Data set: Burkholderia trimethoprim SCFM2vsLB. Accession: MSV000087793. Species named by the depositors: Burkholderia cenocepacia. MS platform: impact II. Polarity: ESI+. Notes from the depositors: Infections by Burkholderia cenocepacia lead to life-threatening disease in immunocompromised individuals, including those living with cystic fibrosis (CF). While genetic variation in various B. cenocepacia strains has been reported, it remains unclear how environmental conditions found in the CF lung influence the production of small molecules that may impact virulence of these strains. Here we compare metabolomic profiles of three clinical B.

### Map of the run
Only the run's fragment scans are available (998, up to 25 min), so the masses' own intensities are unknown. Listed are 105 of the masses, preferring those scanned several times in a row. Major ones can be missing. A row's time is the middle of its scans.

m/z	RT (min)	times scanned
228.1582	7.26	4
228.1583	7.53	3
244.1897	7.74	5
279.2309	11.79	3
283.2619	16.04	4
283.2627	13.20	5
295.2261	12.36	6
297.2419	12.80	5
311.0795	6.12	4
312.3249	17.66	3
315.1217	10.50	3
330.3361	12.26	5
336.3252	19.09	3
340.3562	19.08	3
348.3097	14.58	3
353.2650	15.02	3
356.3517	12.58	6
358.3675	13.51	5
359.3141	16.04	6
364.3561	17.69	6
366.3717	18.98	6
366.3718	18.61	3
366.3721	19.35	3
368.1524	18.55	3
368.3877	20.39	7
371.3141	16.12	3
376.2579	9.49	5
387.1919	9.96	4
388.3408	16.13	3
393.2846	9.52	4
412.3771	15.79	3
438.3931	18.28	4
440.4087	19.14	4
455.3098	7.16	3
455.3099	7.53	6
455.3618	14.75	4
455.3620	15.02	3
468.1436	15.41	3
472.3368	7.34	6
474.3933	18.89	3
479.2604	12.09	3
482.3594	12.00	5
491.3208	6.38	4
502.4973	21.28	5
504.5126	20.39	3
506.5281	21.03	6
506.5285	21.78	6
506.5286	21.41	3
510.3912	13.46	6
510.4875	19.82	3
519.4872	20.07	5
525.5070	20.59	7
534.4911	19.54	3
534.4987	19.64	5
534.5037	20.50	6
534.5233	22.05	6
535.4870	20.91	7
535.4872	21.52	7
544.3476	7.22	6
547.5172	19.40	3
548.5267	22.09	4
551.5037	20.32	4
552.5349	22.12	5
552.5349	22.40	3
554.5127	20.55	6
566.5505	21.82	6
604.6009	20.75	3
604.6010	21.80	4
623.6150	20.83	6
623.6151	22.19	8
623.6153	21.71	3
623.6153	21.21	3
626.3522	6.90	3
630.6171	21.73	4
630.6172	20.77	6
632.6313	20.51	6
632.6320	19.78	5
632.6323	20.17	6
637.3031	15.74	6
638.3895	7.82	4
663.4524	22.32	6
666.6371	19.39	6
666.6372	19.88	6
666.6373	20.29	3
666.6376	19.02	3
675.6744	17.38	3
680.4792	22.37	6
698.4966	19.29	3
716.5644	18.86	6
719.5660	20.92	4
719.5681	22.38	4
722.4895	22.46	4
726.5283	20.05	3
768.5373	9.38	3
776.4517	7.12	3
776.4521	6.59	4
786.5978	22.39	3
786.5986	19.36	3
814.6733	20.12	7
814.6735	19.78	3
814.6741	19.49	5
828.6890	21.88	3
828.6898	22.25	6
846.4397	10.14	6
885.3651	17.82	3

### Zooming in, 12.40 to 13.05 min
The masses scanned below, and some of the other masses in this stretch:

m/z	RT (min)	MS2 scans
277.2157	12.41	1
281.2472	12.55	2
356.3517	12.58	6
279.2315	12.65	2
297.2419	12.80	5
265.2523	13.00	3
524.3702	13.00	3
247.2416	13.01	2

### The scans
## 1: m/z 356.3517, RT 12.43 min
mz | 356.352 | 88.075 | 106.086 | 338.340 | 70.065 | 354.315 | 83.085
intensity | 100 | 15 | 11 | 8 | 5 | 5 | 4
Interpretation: The ion is C22H46NO2+.
Structure candidates, most likely first:
- n-oleyldiethanolamine, CCCCCCCCC=CCCCCCCCCN(CCO)CCO as [M+H]+ 41%
- 16-cyclohexylhexadecanoic acid, O=C(O)CCCCCCCCCCCCCCCC1CCCCC1 as [M+NH4]+ 19%
- not listed 40%
Peak assignments:
- m/z 70.065 C4H8N+
- m/z 83.085 C6H11+
- m/z 88.075 C4H10NO+
- m/z 106.086 C4H12NO2+
- m/z 338.340 C22H44NO+
- m/z 356.352 C22H46NO2+ (precursor)

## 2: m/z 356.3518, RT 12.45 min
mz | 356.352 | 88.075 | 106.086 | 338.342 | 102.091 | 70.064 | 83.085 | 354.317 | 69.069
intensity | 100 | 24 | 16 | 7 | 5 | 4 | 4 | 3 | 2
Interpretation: [M+H]+ of C22H45NO2; probably n-oleyldiethanolamine, CCCCCCCCC=CCCCCCCCCN(CCO)CCO or a near isomer.
Peak assignments:
- m/z 69.069 C5H9+
- m/z 70.064 C4H8N+
- m/z 83.085 C6H11+
- m/z 88.075 C4H10NO+
- m/z 102.091 C5H12NO+
- m/z 106.086 C4H12NO2+
- m/z 338.342 C22H44NO+
- m/z 356.352 C22H46NO2+ (precursor)

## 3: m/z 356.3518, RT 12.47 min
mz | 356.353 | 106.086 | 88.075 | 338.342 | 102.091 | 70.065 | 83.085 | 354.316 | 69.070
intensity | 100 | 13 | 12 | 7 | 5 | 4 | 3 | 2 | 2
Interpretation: [M+H]+ of C22H45NO2; probably n-oleyldiethanolamine, CCCCCCCCC=CCCCCCCCCN(CCO)CCO or a near isomer.
Peak assignments:
- m/z 69.070 C5H9+
- m/z 70.065 C4H8N+
- m/z 83.085 C6H11+
- m/z 88.075 C4H10NO+
- m/z 102.091 C5H12NO+
- m/z 106.086 C4H12NO2+
- m/z 338.342 C22H44NO+
- m/z 356.353 C22H46NO2+ (precursor)

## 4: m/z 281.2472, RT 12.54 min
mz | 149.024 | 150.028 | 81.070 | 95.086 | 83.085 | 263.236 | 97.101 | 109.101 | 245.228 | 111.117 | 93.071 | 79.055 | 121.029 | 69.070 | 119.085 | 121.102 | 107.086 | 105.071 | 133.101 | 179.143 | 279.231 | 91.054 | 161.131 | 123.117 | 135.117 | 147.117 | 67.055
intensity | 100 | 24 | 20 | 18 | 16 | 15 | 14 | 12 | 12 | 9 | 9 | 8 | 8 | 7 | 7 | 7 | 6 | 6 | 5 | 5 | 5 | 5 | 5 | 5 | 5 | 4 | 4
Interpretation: The ion is C18H33O2+. Some main peaks are unassigned, so the spectrum may be mixed.

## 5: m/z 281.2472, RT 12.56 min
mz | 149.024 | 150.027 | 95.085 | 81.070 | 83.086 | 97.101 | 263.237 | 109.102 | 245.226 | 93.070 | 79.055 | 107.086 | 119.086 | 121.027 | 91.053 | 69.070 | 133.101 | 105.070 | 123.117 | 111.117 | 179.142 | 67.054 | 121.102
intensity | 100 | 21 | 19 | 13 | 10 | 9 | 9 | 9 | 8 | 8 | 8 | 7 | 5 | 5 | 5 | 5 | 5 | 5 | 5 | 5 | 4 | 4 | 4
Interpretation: The ion is C18H33O2+. A better scan would help confirm this. Some main peaks are unassigned, so the spectrum may be mixed.

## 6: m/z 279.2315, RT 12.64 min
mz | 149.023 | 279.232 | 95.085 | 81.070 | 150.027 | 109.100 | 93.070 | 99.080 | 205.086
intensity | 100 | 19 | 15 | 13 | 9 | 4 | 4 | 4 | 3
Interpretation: The ion is C18H31O2+. Another ion of the same compound would help confirm this. Some main peaks are unassigned, so the spectrum may be mixed.

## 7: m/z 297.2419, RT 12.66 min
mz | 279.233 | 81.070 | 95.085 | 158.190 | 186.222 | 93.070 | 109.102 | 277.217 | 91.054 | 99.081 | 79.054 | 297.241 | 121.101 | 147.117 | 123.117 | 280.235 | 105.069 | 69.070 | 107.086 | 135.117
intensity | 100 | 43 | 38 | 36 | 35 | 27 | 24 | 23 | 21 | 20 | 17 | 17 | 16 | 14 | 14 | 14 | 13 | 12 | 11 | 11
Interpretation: The ion is C18H33O3+. Likely class: Fatty Acyls.
Peak assignments:
- m/z 69.070 C5H9+
- m/z 79.054 C6H7+
- m/z 81.070 C6H9+
- m/z 91.054 C7H7+
- m/z 93.070 C7H9+
- m/z 95.085 C7H11+
- m/z 99.081 C6H11O+
- m/z 105.069 C8H9+
- m/z 107.086 C8H11+
- m/z 109.102 C8H13+
- m/z 121.101 C9H13+
- m/z 123.117 C9H15+
- m/z 135.117 C10H15+
- m/z 147.117 C11H15+
- m/z 279.233 C18H31O2+
- m/z 297.241 C18H33O3+ (precursor)

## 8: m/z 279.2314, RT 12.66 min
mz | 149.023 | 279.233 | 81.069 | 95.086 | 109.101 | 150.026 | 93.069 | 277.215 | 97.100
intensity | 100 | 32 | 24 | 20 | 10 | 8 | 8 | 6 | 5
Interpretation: The ion is C18H31O2+. Some main peaks are unassigned, so the spectrum may be mixed.

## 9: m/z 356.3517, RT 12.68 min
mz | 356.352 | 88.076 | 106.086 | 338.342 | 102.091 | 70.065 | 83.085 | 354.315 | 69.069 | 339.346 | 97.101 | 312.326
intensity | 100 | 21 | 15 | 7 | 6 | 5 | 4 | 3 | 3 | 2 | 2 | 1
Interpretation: [M+H]+ of C22H45NO2; probably n-oleyldiethanolamine, CCCCCCCCC=CCCCCCCCCN(CCO)CCO or a near isomer.
Peak assignments:
- m/z 69.069 C5H9+
- m/z 70.065 C4H8N+
- m/z 83.085 C6H11+
- m/z 88.076 C4H10NO+
- m/z 97.101 C7H13+
- m/z 102.091 C5H12NO+
- m/z 106.086 C4H12NO2+
- m/z 312.326 C20H42NO+
- m/z 338.342 C22H44NO+
- m/z 356.352 C22H46NO2+ (precursor)

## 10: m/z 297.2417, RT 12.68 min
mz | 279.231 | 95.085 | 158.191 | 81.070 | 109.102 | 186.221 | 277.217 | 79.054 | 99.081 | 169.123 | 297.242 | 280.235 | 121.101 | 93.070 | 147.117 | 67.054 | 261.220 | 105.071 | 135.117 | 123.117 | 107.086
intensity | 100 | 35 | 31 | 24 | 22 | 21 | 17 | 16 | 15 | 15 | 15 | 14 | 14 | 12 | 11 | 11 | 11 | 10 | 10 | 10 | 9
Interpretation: C18H33O3+; most likely C18H32O3 as [M+H]+. No structure assigned.
Peak assignments:
- m/z 67.054 C5H7+
- m/z 79.054 C6H7+
- m/z 81.070 C6H9+
- m/z 93.070 C7H9+
- m/z 95.085 C7H11+
- m/z 99.081 C6H11O+
- m/z 107.086 C8H11+
- m/z 109.102 C8H13+
- m/z 121.101 C9H13+
- m/z 123.117 C9H15+
- m/z 135.117 C10H15+
- m/z 147.117 C11H15+
- m/z 261.220 C18H29O+
- m/z 279.231 C18H31O2+
- m/z 297.242 C18H33O3+ (precursor)

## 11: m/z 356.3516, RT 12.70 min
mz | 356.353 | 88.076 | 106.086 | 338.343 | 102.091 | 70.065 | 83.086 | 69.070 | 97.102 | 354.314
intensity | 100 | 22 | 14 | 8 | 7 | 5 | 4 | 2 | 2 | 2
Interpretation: [M+H]+ of C22H45NO2; probably n-oleyldiethanolamine, CCCCCCCCC=CCCCCCCCCN(CCO)CCO or a near isomer.
Peak assignments:
- m/z 69.070 C5H9+
- m/z 70.065 C4H8N+
- m/z 83.086 C6H11+
- m/z 88.076 C4H10NO+
- m/z 97.102 C7H13+
- m/z 102.091 C5H12NO+
- m/z 106.086 C4H12NO2+
- m/z 338.343 C22H44NO+
- m/z 356.353 C22H46NO2+ (precursor)

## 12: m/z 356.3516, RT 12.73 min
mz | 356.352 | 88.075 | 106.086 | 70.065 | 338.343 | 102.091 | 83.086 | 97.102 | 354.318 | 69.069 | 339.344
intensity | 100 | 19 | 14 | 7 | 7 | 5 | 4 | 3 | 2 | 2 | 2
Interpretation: [M+H]+ of C22H45NO2; probably n-oleyldiethanolamine, CCCCCCCCC=CCCCCCCCCN(CCO)CCO or a near isomer.
Peak assignments:
- m/z 69.069 C5H9+
- m/z 70.065 C4H8N+
- m/z 83.086 C6H11+
- m/z 88.075 C4H10NO+
- m/z 97.102 C7H13+
- m/z 102.091 C5H12NO+
- m/z 106.086 C4H12NO2+
- m/z 356.352 C22H46NO2+ (precursor)

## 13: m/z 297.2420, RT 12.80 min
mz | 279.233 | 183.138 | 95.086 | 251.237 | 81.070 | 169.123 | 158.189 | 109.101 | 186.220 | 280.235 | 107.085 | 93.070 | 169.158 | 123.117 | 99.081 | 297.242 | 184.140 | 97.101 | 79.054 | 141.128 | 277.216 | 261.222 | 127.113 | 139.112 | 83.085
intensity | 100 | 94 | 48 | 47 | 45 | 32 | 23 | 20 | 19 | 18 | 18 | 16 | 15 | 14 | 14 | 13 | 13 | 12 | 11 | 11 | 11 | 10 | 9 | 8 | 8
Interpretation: C18H33O3+; most likely C18H32O3 as [M+H]+. No structure assigned.
Peak assignments:
- m/z 79.054 C6H7+
- m/z 81.070 C6H9+
- m/z 83.085 C6H11+
- m/z 93.070 C7H9+
- m/z 95.086 C7H11+
- m/z 97.101 C7H13+
- m/z 107.085 C8H11+
- m/z 109.101 C8H13+
- m/z 123.117 C9H15+
- m/z 139.112 C9H15O+
- m/z 169.123 C10H17O2+
- m/z 169.158 C11H21O+
- m/z 183.138 C11H19O2+
- m/z 251.237 C17H31O+
- m/z 261.222 C18H29O+
- m/z 297.242 C18H33O3+ (precursor)

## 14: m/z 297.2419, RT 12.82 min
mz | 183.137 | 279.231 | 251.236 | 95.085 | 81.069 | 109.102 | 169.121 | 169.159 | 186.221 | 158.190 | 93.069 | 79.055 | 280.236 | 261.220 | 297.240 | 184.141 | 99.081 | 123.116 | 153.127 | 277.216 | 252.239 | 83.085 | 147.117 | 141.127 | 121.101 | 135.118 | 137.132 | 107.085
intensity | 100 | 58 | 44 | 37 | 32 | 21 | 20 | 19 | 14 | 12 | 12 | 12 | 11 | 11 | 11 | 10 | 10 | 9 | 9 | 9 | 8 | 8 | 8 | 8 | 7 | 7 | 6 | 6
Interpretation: The ion is C18H33O3+.
Peak assignments:
- m/z 79.055 C6H7+
- m/z 81.069 C6H9+
- m/z 83.085 C6H11+
- m/z 93.069 C7H9+
- m/z 95.085 C7H11+
- m/z 99.081 C6H11O+
- m/z 107.085 C8H11+
- m/z 109.102 C8H13+
- m/z 121.101 C9H13+
- m/z 123.116 C9H15+
- m/z 137.132 C10H17+
- m/z 141.127 C9H17O+
- m/z 147.117 C11H15+
- m/z 153.127 C10H17O+
- m/z 169.121 C10H17O2+
- m/z 169.159 C11H21O+
- m/z 183.137 C11H19O2+
- m/z 251.236 C17H31O+
- m/z 261.220 C18H29O+
- m/z 279.231 C18H31O2+
- m/z 297.240 C18H33O3+ (precursor)

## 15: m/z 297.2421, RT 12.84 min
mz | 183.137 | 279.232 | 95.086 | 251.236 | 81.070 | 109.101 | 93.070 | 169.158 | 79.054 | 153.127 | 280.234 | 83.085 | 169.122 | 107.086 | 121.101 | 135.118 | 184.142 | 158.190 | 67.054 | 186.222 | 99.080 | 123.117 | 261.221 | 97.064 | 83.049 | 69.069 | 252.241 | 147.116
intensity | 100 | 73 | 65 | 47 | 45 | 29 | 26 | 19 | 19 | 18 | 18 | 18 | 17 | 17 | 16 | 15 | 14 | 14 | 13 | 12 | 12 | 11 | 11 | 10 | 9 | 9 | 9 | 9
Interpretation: The ion is C18H33O3+.
Peak assignments:
- m/z 67.054 C5H7+
- m/z 69.069 C5H9+
- m/z 79.054 C6H7+
- m/z 81.070 C6H9+
- m/z 83.049 C5H7O+
- m/z 83.085 C6H11+
- m/z 93.070 C7H9+
- m/z 95.086 C7H11+
- m/z 97.064 C6H9O+
- m/z 99.080 C6H11O+
- m/z 107.086 C8H11+
- m/z 109.101 C8H13+
- m/z 121.101 C9H13+
- m/z 123.117 C9H15+
- m/z 147.116 C11H15+
- m/z 153.127 C10H17O+
- m/z 169.122 C10H17O2+
- m/z 169.158 C11H21O+
- m/z 183.137 C11H19O2+
- m/z 251.236 C17H31O+
- m/z 261.221 C18H29O+
- m/z 279.232 C18H31O2+

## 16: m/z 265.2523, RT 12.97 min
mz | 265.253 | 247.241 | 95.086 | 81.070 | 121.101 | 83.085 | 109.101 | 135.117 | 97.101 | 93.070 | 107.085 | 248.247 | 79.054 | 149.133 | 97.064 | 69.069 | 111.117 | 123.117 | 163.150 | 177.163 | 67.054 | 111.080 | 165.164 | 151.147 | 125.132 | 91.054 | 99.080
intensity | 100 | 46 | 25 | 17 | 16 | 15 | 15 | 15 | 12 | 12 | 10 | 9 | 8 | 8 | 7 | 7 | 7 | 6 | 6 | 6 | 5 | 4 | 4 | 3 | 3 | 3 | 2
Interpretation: The ion is C18H33O+. Likely class: Fatty Acyls.
Peak assignments:
- m/z 67.054 C5H7+
- m/z 69.069 C5H9+
- m/z 79.054 C6H7+
- m/z 81.070 C6H9+
- m/z 83.085 C6H11+
- m/z 91.054 C7H7+
- m/z 93.070 C7H9+
- m/z 95.086 C7H11+
- m/z 97.064 C6H9O+
- m/z 97.101 C7H13+
- m/z 99.080 C6H11O+
- m/z 107.085 C8H11+
- m/z 109.101 C8H13+
- m/z 111.080 C7H11O+
- m/z 111.117 C8H15+
- m/z 121.101 C9H13+
- m/z 123.117 C9H15+
- m/z 125.132 C9H17+
- m/z 135.117 C10H15+
- m/z 149.133 C11H17+
- m/z 151.147 C11H19+
- m/z 165.164 C12H21+
- m/z 177.163 C13H21+
- m/z 247.241 C18H31+
- m/z 265.253 C18H33O+ (precursor)

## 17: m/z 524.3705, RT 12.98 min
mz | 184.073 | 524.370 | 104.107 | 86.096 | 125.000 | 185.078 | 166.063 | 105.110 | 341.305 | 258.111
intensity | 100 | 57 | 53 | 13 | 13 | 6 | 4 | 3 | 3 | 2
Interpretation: Fragments are those of a lysophosphatidylcholine. Mass fits LPC 18:0, C26H54NO7P, as [M+H]+.
Peak assignments:
- m/z 86.096 C5H12N+
- m/z 104.107 C5H14NO+
- m/z 125.000 C2H6O4P+
- m/z 184.073 C5H15NO4P+
- m/z 524.370 C26H55NO7P+ (precursor)

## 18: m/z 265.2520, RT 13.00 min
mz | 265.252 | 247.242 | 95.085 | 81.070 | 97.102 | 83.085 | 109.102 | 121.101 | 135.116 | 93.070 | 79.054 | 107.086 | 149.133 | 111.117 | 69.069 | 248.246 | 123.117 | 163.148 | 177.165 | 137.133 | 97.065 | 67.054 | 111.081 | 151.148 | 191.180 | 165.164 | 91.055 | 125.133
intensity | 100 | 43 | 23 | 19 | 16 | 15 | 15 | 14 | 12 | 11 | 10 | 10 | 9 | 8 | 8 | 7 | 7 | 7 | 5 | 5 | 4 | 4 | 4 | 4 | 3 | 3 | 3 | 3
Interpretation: The ion is C18H33O+. Likely class: Fatty Acyls.
Peak assignments:
- m/z 67.054 C5H7+
- m/z 69.069 C5H9+
- m/z 79.054 C6H7+
- m/z 81.070 C6H9+
- m/z 83.085 C6H11+
- m/z 91.055 C7H7+
- m/z 93.070 C7H9+
- m/z 95.085 C7H11+
- m/z 97.065 C6H9O+
- m/z 97.102 C7H13+
- m/z 107.086 C8H11+
- m/z 109.102 C8H13+
- m/z 111.081 C7H11O+
- m/z 111.117 C8H15+
- m/z 121.101 C9H13+
- m/z 123.117 C9H15+
- m/z 125.133 C9H17+
- m/z 135.116 C10H15+
- m/z 137.133 C10H17+
- m/z 149.133 C11H17+
- m/z 151.148 C11H19+
- m/z 163.148 C12H19+
- m/z 165.164 C12H21+
- m/z 247.242 C18H31+
- m/z 265.252 C18H33O+ (precursor)

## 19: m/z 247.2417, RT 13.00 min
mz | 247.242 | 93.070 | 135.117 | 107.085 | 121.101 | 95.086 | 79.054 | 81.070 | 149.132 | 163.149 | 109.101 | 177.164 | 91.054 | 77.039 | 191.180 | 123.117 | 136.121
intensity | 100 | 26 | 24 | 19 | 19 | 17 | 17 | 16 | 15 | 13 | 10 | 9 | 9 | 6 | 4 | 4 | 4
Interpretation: The ion is C18H31+.
Peak assignments:
- m/z 77.039 C6H5+
- m/z 79.054 C6H7+
- m/z 81.070 C6H9+
- m/z 91.054 C7H7+
- m/z 93.070 C7H9+
- m/z 95.086 C7H11+
- m/z 107.085 C8H11+
- m/z 109.101 C8H13+
- m/z 121.101 C9H13+
- m/z 123.117 C9H15+
- m/z 135.117 C10H15+
- m/z 149.132 C11H17+
- m/z 177.164 C13H21+
- m/z 191.180 C14H23+
- m/z 247.242 C18H31+ (precursor)

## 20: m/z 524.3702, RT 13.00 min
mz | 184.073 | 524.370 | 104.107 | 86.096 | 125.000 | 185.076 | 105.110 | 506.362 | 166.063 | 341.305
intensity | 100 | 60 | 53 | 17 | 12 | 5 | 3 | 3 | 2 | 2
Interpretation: Level 3: LPC 18:0 | C26H54NO7P | [M+H]+.
Peak assignments:
- m/z 86.096 C5H12N+
- m/z 104.107 C5H14NO+
- m/z 125.000 C2H6O4P+
- m/z 184.073 C5H15NO4P+
- m/z 524.370 C26H55NO7P+ (precursor)

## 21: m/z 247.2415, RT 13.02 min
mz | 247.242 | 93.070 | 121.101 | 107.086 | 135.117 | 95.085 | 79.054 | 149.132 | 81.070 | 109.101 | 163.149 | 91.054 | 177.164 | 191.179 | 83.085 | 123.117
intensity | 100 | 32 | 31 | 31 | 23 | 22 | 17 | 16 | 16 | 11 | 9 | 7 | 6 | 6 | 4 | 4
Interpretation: The ion is C18H31+.
Peak assignments:
- m/z 79.054 C6H7+
- m/z 81.070 C6H9+
- m/z 83.085 C6H11+
- m/z 91.054 C7H7+
- m/z 93.070 C7H9+
- m/z 95.085 C7H11+
- m/z 107.086 C8H11+
- m/z 109.101 C8H13+
- m/z 121.101 C9H13+
- m/z 123.117 C9H15+
- m/z 135.117 C10H15+
- m/z 149.132 C11H17+
- m/z 177.164 C13H21+
- m/z 191.179 C14H23+
- m/z 247.242 C18H31+ (precursor)

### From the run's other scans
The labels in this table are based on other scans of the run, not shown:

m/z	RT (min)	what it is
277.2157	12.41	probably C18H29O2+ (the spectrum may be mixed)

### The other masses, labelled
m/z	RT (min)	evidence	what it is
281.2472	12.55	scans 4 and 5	probably C18H33O2+ (the spectrum may be mixed)
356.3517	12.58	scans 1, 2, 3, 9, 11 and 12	likely n-oleyldiethanolamine or an isomer, C22H45NO2 [M+H]+, usually a lab contaminant
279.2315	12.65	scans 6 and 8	probably C18H31O2+ (the spectrum may be mixed)
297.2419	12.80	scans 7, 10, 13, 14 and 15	probably C18H32O3 [M+H]+
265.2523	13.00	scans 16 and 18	C18H33O+
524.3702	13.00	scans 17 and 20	LPC 18:0, C26H54NO7P [M+H]+
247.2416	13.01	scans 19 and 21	C18H31+